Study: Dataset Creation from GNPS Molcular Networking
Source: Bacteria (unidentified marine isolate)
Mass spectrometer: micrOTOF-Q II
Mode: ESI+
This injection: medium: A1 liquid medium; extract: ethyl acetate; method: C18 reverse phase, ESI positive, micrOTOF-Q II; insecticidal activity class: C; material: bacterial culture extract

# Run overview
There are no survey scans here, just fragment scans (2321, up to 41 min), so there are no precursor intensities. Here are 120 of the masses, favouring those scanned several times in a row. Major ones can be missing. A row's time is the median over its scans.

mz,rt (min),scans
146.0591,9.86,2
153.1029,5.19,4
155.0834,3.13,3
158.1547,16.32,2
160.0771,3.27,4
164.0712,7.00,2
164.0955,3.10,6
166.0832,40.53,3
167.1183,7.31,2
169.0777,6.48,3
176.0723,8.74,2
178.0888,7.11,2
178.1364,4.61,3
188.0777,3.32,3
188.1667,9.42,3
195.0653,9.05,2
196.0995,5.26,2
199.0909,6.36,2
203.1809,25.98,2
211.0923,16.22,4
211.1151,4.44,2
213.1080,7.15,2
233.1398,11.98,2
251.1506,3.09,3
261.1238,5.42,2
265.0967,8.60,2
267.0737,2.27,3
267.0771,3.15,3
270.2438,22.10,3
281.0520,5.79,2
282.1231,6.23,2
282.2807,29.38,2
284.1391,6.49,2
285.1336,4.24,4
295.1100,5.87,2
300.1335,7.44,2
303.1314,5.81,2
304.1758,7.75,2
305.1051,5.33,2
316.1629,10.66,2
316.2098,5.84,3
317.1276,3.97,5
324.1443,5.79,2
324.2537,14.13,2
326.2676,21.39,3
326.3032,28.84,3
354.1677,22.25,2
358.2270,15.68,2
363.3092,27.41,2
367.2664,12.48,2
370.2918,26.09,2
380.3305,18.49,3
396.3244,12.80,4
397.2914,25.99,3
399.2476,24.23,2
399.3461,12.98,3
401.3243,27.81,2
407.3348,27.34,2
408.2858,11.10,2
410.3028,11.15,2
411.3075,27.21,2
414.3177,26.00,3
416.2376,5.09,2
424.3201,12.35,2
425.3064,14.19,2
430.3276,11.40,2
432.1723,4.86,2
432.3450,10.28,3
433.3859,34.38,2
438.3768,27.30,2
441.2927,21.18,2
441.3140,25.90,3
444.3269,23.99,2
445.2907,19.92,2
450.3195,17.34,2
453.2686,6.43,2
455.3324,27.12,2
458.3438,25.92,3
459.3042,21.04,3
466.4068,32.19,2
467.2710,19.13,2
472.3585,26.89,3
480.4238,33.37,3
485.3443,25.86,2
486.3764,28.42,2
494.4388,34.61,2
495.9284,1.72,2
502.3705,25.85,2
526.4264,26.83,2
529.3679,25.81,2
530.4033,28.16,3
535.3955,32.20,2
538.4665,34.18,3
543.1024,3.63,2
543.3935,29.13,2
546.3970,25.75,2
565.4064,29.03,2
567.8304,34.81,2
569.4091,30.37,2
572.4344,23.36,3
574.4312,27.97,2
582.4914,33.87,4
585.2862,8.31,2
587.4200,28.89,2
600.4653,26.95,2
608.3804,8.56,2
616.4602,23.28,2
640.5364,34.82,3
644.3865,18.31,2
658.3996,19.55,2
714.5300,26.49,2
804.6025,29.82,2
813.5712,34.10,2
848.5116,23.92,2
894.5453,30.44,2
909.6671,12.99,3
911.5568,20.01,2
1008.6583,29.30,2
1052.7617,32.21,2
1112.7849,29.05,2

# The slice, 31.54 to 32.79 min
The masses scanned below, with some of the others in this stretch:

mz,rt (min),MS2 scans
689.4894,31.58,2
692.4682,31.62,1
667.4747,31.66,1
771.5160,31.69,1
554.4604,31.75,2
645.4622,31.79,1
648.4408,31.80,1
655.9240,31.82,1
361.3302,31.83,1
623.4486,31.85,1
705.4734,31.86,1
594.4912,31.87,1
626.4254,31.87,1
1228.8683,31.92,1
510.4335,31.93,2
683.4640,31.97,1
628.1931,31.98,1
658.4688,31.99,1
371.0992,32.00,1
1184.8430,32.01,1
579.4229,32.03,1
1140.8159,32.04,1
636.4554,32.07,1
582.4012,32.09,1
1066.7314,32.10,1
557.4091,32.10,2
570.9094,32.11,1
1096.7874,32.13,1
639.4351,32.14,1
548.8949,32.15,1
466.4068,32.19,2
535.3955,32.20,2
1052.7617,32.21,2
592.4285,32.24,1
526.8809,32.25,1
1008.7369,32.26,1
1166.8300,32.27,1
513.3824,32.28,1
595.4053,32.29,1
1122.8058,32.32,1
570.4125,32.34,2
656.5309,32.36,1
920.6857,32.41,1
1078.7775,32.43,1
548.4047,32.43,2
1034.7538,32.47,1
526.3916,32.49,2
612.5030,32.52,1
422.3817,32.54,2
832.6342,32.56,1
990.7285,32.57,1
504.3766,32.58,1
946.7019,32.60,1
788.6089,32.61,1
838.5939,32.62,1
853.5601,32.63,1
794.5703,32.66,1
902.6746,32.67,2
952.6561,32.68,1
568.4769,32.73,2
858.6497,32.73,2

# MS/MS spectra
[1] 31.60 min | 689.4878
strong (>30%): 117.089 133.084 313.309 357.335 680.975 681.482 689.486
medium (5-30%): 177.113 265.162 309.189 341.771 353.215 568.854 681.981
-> Best ion formula, uncertain: C36H74KO9+.
Peaks:
m/z 689.486 precursor
m/z 357.335 C22H45O3+
m/z 353.215 C16H33O8+
m/z 313.309 C20H41O2+
m/z 309.189 C14H29O7+
m/z 265.162 C12H25O6+
m/z 117.089 C6H13O2+
Structure candidates for C36H74O9 [M+K]+, most likely first:
CCCCCCCCCCCCCCCCOCCOCCOCCOCCOCCOCCOCCOCCOCCCC, p=18%
CCCCCCCCCCCCCCCCCCOCCOCCOCCOCCOCCOCCOCCOCCOCC, p=17%
something else, p=65%

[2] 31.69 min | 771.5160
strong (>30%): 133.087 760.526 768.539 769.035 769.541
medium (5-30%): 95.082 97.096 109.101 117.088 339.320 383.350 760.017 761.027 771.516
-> Small ions: 109.101 C8H13+. Formula: undetermined. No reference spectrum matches.

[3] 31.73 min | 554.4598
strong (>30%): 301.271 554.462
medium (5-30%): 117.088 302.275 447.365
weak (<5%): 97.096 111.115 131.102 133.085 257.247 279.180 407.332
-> Likely formula C29H60O8 ([M+NH4]+, ion C29H64NO8+).
Peaks:
m/z 554.462 precursor
m/z 407.332 C22H47O6+
m/z 301.271 C18H37O3+
m/z 279.180 C13H27O6+
m/z 257.247 C16H33O2+
m/z 111.115 C8H15+

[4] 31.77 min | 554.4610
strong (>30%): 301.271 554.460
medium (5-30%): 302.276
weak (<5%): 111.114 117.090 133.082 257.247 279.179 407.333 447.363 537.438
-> Likely formula C29H60O8 ([M+NH4]+, ion C29H64NO8+).
Peaks:
m/z 554.460 precursor
m/z 537.438 C29H61O8+
m/z 407.333 C22H47O6+
m/z 301.271 C18H37O3+
m/z 279.179 C13H27O6+
m/z 257.247 C16H33O2+
m/z 117.090 C6H13O2+

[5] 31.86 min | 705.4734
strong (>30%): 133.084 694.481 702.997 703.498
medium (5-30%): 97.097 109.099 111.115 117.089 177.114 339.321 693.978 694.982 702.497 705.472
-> Small ions: 111.115 C8H15+. Formula: undetermined. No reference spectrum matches.

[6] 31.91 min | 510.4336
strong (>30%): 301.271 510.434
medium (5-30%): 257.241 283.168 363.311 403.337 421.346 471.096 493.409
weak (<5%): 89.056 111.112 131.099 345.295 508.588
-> Likely formula C27H56O7 ([M+NH4]+, ion C27H60NO7+).

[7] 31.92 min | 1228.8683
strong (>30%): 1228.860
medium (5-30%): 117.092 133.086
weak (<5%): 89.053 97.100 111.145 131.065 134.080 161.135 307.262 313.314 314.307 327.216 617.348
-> Small ions: 134.080 C5H12NO3+, 117.092 C6H13O2+, 97.100 C7H13+. Formula: undetermined. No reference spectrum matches.

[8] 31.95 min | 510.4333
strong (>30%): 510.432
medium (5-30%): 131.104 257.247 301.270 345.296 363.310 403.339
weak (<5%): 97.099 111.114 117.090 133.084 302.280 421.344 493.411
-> Likely formula C27H56O7 ([M+NH4]+, ion C27H60NO7+).

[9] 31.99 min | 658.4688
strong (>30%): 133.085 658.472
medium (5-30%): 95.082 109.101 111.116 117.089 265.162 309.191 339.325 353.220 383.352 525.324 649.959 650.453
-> Best ion formula, uncertain: C32H68NO12+.
Peaks:
m/z 658.472 precursor
m/z 339.325 C22H43O2+
m/z 309.191 C14H29O7+
m/z 265.162 C12H25O6+
m/z 133.085 C6H13O3+
m/z 117.089 C6H13O2+
m/z 111.116 C8H15+
m/z 109.101 C8H13+
Structure candidates for C32H64O12 [M+NH4]+, most likely first:
CCCCCCCCCCCC(=O)OCCOCCOCCOCCOCCOCCOCCOCCOCCOCCO, p=18%
something else, p=82%

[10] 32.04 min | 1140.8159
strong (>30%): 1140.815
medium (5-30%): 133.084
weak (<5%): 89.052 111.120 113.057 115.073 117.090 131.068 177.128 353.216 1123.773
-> [M+NH4]+ of C56H114O21; a weak lead is Polyethylene glycol cetyl ether, CCCCCCCCCCCCCCCCOCCOCCOCCOCCOCCOCCOCCOCCOCCOCCOCCOCCOCCOCCOCCOCCOCCOCCOCCOCCO or something close to it.
Peaks:
m/z 1140.815 precursor
m/z 353.216 C16H33O8+
m/z 177.128 C12H17O+
m/z 133.084 C6H13O3+
m/z 131.068 C6H11O3+
m/z 117.090 C6H13O2+
m/z 115.073 C6H11O2+

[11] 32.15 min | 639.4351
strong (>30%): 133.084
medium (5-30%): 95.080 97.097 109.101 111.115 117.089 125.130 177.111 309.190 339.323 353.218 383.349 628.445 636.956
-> Small ions: 125.130 C9H17+, 111.115 C8H15+. Ranked ion formulas (unconfirmed): C32H63O12+, score 0.10. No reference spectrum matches.

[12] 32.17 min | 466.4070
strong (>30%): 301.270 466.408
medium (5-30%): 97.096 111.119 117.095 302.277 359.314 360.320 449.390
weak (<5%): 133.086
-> Likely formula C25H52O6 ([M+NH4]+, ion C25H56NO6+). Much of the strong signal is not assigned to this ion.

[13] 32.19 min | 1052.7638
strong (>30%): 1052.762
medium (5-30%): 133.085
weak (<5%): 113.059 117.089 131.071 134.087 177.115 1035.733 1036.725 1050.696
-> Likely formula C52H106O19 ([M+NH4]+, ion C52H110NO19+).
Peaks:
m/z 1052.762 precursor
m/z 1036.725 C51H106NO19+
m/z 1035.733 C52H107O19+
m/z 133.085 C6H13O3+
m/z 131.071 C6H11O3+
m/z 117.089 C6H13O2+
m/z 113.059 C6H9O2+
Structure candidates for C52H106O19 [M+NH4]+, most likely first:
CCCCCCCCCCCCCCCCOCCOCCOCCOCCOCCOCCOCCOCCOCCOCCOCCOCCOCCOCCOCCOCCOCCOCCO, p=46%
something else, p=54%

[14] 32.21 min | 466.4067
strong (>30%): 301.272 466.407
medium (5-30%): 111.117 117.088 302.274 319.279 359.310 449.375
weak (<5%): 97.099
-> Likely formula C25H52O6 ([M+NH4]+, ion C25H56NO6+). Much of the strong signal is not assigned to this ion.

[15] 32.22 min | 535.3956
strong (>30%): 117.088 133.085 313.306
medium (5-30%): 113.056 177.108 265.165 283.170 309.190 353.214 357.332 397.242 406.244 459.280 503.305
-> Best ion formula, uncertain: C32H55O6+.
Peaks:
m/z 357.332 C22H45O3+
m/z 313.306 C20H41O2+
m/z 283.170 C19H23O2+
m/z 265.165 C12H25O6+

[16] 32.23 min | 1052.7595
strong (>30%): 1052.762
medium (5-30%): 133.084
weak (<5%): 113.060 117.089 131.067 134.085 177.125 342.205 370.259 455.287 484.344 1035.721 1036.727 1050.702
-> Likely formula C52H106O19 ([M+NH4]+, ion C52H110NO19+).
Peaks:
m/z 1052.762 precursor
m/z 370.259 C20H36NO5+
m/z 342.205 C21H28NO3+
m/z 177.125 C12H17O+
m/z 133.084 C6H13O3+
m/z 117.089 C6H13O2+
m/z 113.060 C6H9O2+
Structure candidates for C52H106O19 [M+NH4]+, most likely first:
CCCCCCCCCCCCCCCCOCCOCCOCCOCCOCCOCCOCCOCCOCCOCCOCCOCCOCCOCCOCCOCCOCCOCCO, p=46%
something else, p=54%

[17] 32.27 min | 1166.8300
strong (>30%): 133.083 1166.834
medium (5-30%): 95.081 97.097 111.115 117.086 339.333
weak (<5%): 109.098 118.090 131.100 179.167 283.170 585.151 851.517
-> Small ions: 111.115 C8H15+. Formula: undetermined. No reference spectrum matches.

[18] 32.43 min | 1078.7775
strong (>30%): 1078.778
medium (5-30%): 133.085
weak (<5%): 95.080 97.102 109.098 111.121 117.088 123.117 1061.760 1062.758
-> Small ions: 123.117 C9H15+, 97.102 C7H13+. Formula: undetermined. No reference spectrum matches.

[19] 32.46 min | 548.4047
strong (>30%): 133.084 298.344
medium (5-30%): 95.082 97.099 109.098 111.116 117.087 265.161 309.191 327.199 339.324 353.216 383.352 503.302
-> Small ions: 111.116 C8H15+, 97.099 C7H13+. Formula: undetermined. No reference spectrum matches.

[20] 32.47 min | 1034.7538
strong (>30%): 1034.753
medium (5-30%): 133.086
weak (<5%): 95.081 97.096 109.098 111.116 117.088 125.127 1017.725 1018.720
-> Best ion formula, uncertain: C52H108NO18+.
Peaks:
m/z 1034.753 precursor
m/z 1018.720 C51H104NO18+
m/z 1017.725 C52H105O18+
m/z 133.086 C6H13O3+
m/z 111.116 C8H15+
Structure candidates for C52H104O18 [M+NH4]+, most likely first:
CCCCCCCCC=CCCCCCCCCOCCOCCOCCOCCOCCOCCOCCOCCOCCOCCOCCOCCOCCOCCOCCOCCOCCO (in silico), p=15%
something else, p=85%

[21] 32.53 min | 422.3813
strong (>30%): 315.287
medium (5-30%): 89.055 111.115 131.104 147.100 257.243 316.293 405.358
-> Likely formula C23H48O5 ([M+NH4]+, ion C23H52NO5+). Much of the strong signal is not assigned to this ion.

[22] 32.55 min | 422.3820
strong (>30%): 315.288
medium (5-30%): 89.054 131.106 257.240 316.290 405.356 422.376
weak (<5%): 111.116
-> Likely formula C23H48O5 ([M+NH4]+, ion C23H52NO5+). Much of the strong signal is not assigned to this ion.

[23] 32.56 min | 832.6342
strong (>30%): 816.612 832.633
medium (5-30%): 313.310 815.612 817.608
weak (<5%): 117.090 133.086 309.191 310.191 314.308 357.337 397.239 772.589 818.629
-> Likely formula C42H86O14 ([M+NH4]+, ion C42H90NO14+).

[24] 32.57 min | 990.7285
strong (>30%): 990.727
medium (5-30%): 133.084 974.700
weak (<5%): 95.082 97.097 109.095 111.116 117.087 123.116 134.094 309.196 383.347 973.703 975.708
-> Losses from the precursor: NH3 to 973.703. Small ions: 111.116 C8H15+. Formula: undetermined. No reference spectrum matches.

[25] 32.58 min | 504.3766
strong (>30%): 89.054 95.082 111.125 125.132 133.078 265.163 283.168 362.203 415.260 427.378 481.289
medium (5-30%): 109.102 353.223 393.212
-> Small ions: 125.132 C9H17+, 109.102 C8H13+. Formula: undetermined. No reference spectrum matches.

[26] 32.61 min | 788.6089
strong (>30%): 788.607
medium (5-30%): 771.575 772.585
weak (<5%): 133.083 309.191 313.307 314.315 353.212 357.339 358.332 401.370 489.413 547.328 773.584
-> Likely formula C40H82O13 ([M+NH4]+, ion C40H86NO13+).
Peaks:
m/z 788.607 precursor
m/z 771.575 C40H83O13+
m/z 547.328 C24H51O13+
m/z 358.332 C21H44NO3+
m/z 313.307 C20H41O2+
m/z 309.191 C14H29O7+
Structure candidates for C40H82O13 [M+NH4]+, most likely first:
CCCCCCCCCCCCCCCCOCCOCCOCCOCCOCCOCCOCCOCCOCCOCCOCCOCCO, p=46%
CCCCCCCCC(CCCCCC)COCCOCCOCCOCCOCCOCCOCCOCCOCCOCCOCCOCCO, p=6%
CCCCCCCCCCCCC(CC)COCCOCCOCCOCCOCCOCCOCCOCCOCCOCCOCCOCCO, p=3%
something else, p=45%

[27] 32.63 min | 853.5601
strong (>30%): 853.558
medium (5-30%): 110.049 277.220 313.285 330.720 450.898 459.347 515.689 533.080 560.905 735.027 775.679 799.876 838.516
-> Comes out with scan 23, and the two masses fit one molecule, C42H86O14, as [M+NH4]+ there and [M+K]+ here. So this ion is probably C42H86KO14+.

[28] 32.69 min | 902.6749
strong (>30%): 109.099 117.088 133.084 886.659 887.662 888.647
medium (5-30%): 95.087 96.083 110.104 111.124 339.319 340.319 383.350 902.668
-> Small ions: 95.087 C7H11+. Formula: undetermined. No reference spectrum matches.

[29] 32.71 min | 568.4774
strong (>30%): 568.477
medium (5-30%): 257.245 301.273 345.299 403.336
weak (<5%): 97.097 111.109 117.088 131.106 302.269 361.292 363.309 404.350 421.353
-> Likely formula C30H62O8 ([M+NH4]+, ion C30H66NO8+). Likely class: Organooxygen compounds.
Peaks:
m/z 568.477 precursor
m/z 421.353 C23H49O6+
m/z 363.309 C20H43O5+
m/z 302.269 C17H36NO3+
m/z 301.273 C18H37O3+
m/z 257.245 C16H33O2+
m/z 131.106 C7H15O2+

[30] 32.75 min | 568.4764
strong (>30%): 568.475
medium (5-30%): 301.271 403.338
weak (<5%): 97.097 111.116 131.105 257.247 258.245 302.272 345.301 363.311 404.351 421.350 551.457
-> Likely formula C30H62O8 ([M+NH4]+, ion C30H66NO8+). Likely class: Organooxygen compounds.
Peaks:
m/z 568.475 precursor
m/z 421.350 C23H49O6+
m/z 363.311 C20H43O5+
m/z 301.271 C18H37O3+
m/z 257.247 C16H33O2+
m/z 131.105 C7H15O2+
m/z 111.116 C8H15+

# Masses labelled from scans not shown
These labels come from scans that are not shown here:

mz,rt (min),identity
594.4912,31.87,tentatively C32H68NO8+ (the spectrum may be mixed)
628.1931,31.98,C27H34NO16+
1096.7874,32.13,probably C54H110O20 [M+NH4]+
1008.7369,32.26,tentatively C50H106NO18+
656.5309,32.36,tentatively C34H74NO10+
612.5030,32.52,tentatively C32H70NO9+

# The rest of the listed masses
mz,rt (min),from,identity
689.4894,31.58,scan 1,"tentatively C36H74KO9+, in a PEG-type series, so probably a contaminant"
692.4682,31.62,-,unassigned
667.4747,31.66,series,"probably an ethoxylated polymer, one of a series 44.026 Da apart in neutral mass"
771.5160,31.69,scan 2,unassigned
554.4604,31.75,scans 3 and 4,"probably C29H60O8 [M+NH4]+, in a PEG-type series, so probably a contaminant"
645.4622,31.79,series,"probably an ethoxylated polymer, one of a series 44.026 Da apart in neutral mass"
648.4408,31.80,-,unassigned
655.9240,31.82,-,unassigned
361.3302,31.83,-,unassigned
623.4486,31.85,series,"probably an ethoxylated polymer, one of a series 44.026 Da apart in neutral mass"
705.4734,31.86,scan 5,unassigned
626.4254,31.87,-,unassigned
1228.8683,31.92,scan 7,unassigned
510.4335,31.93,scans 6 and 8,"probably C27H56O7 [M+NH4]+, in a PEG-type series, so probably a contaminant"
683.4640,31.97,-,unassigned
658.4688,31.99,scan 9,tentatively C32H68NO12+
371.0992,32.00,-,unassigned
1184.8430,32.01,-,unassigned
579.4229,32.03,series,"probably an ethoxylated polymer, one of a series 44.026 Da apart in neutral mass"
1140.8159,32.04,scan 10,"tentatively Polyethylene glycol cetyl ether or an isomer, C56H114O21 [M+NH4]+, usually a lab contaminant"
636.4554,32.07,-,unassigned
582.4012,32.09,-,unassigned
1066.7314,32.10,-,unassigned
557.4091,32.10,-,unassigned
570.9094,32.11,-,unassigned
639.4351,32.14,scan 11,unassigned
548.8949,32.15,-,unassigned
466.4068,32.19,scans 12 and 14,"probably C25H52O6 [M+NH4]+ (the spectrum may be mixed), in a PEG-type series, so probably a contaminant"
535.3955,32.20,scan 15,"tentatively C32H55O6+, in a PEG-type series, so probably a contaminant"
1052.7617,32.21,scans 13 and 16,probably C52H106O19 [M+NH4]+
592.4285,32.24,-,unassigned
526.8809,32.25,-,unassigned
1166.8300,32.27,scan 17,unassigned
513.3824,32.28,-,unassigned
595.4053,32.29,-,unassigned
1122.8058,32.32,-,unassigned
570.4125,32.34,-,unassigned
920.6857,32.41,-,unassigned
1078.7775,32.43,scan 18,unassigned
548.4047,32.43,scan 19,unassigned
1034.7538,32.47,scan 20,tentatively C52H108NO18+
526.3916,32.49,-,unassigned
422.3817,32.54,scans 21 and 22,"probably C23H48O5 [M+NH4]+ (the spectrum may be mixed), in a PEG-type series, so probably a contaminant"
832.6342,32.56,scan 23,probably C42H86O14 [M+NH4]+
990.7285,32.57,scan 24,unassigned
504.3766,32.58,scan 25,unassigned
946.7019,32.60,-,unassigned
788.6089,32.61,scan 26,probably C40H82O13 [M+NH4]+
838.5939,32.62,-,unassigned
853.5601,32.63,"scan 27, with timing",probably [M+K]+ of the molecule that gives 832.6342 (C42H86O14)
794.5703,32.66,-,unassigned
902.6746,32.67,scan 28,unassigned
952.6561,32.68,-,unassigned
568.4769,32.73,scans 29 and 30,"probably C30H62O8 [M+NH4]+, in a PEG-type series, so probably a contaminant"
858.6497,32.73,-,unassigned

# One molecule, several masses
- At 32.56 min, 2 masses probably come from one molecule, C42H86O14: 832.6342 [M+NH4]+ and 853.5601 [M+K]+.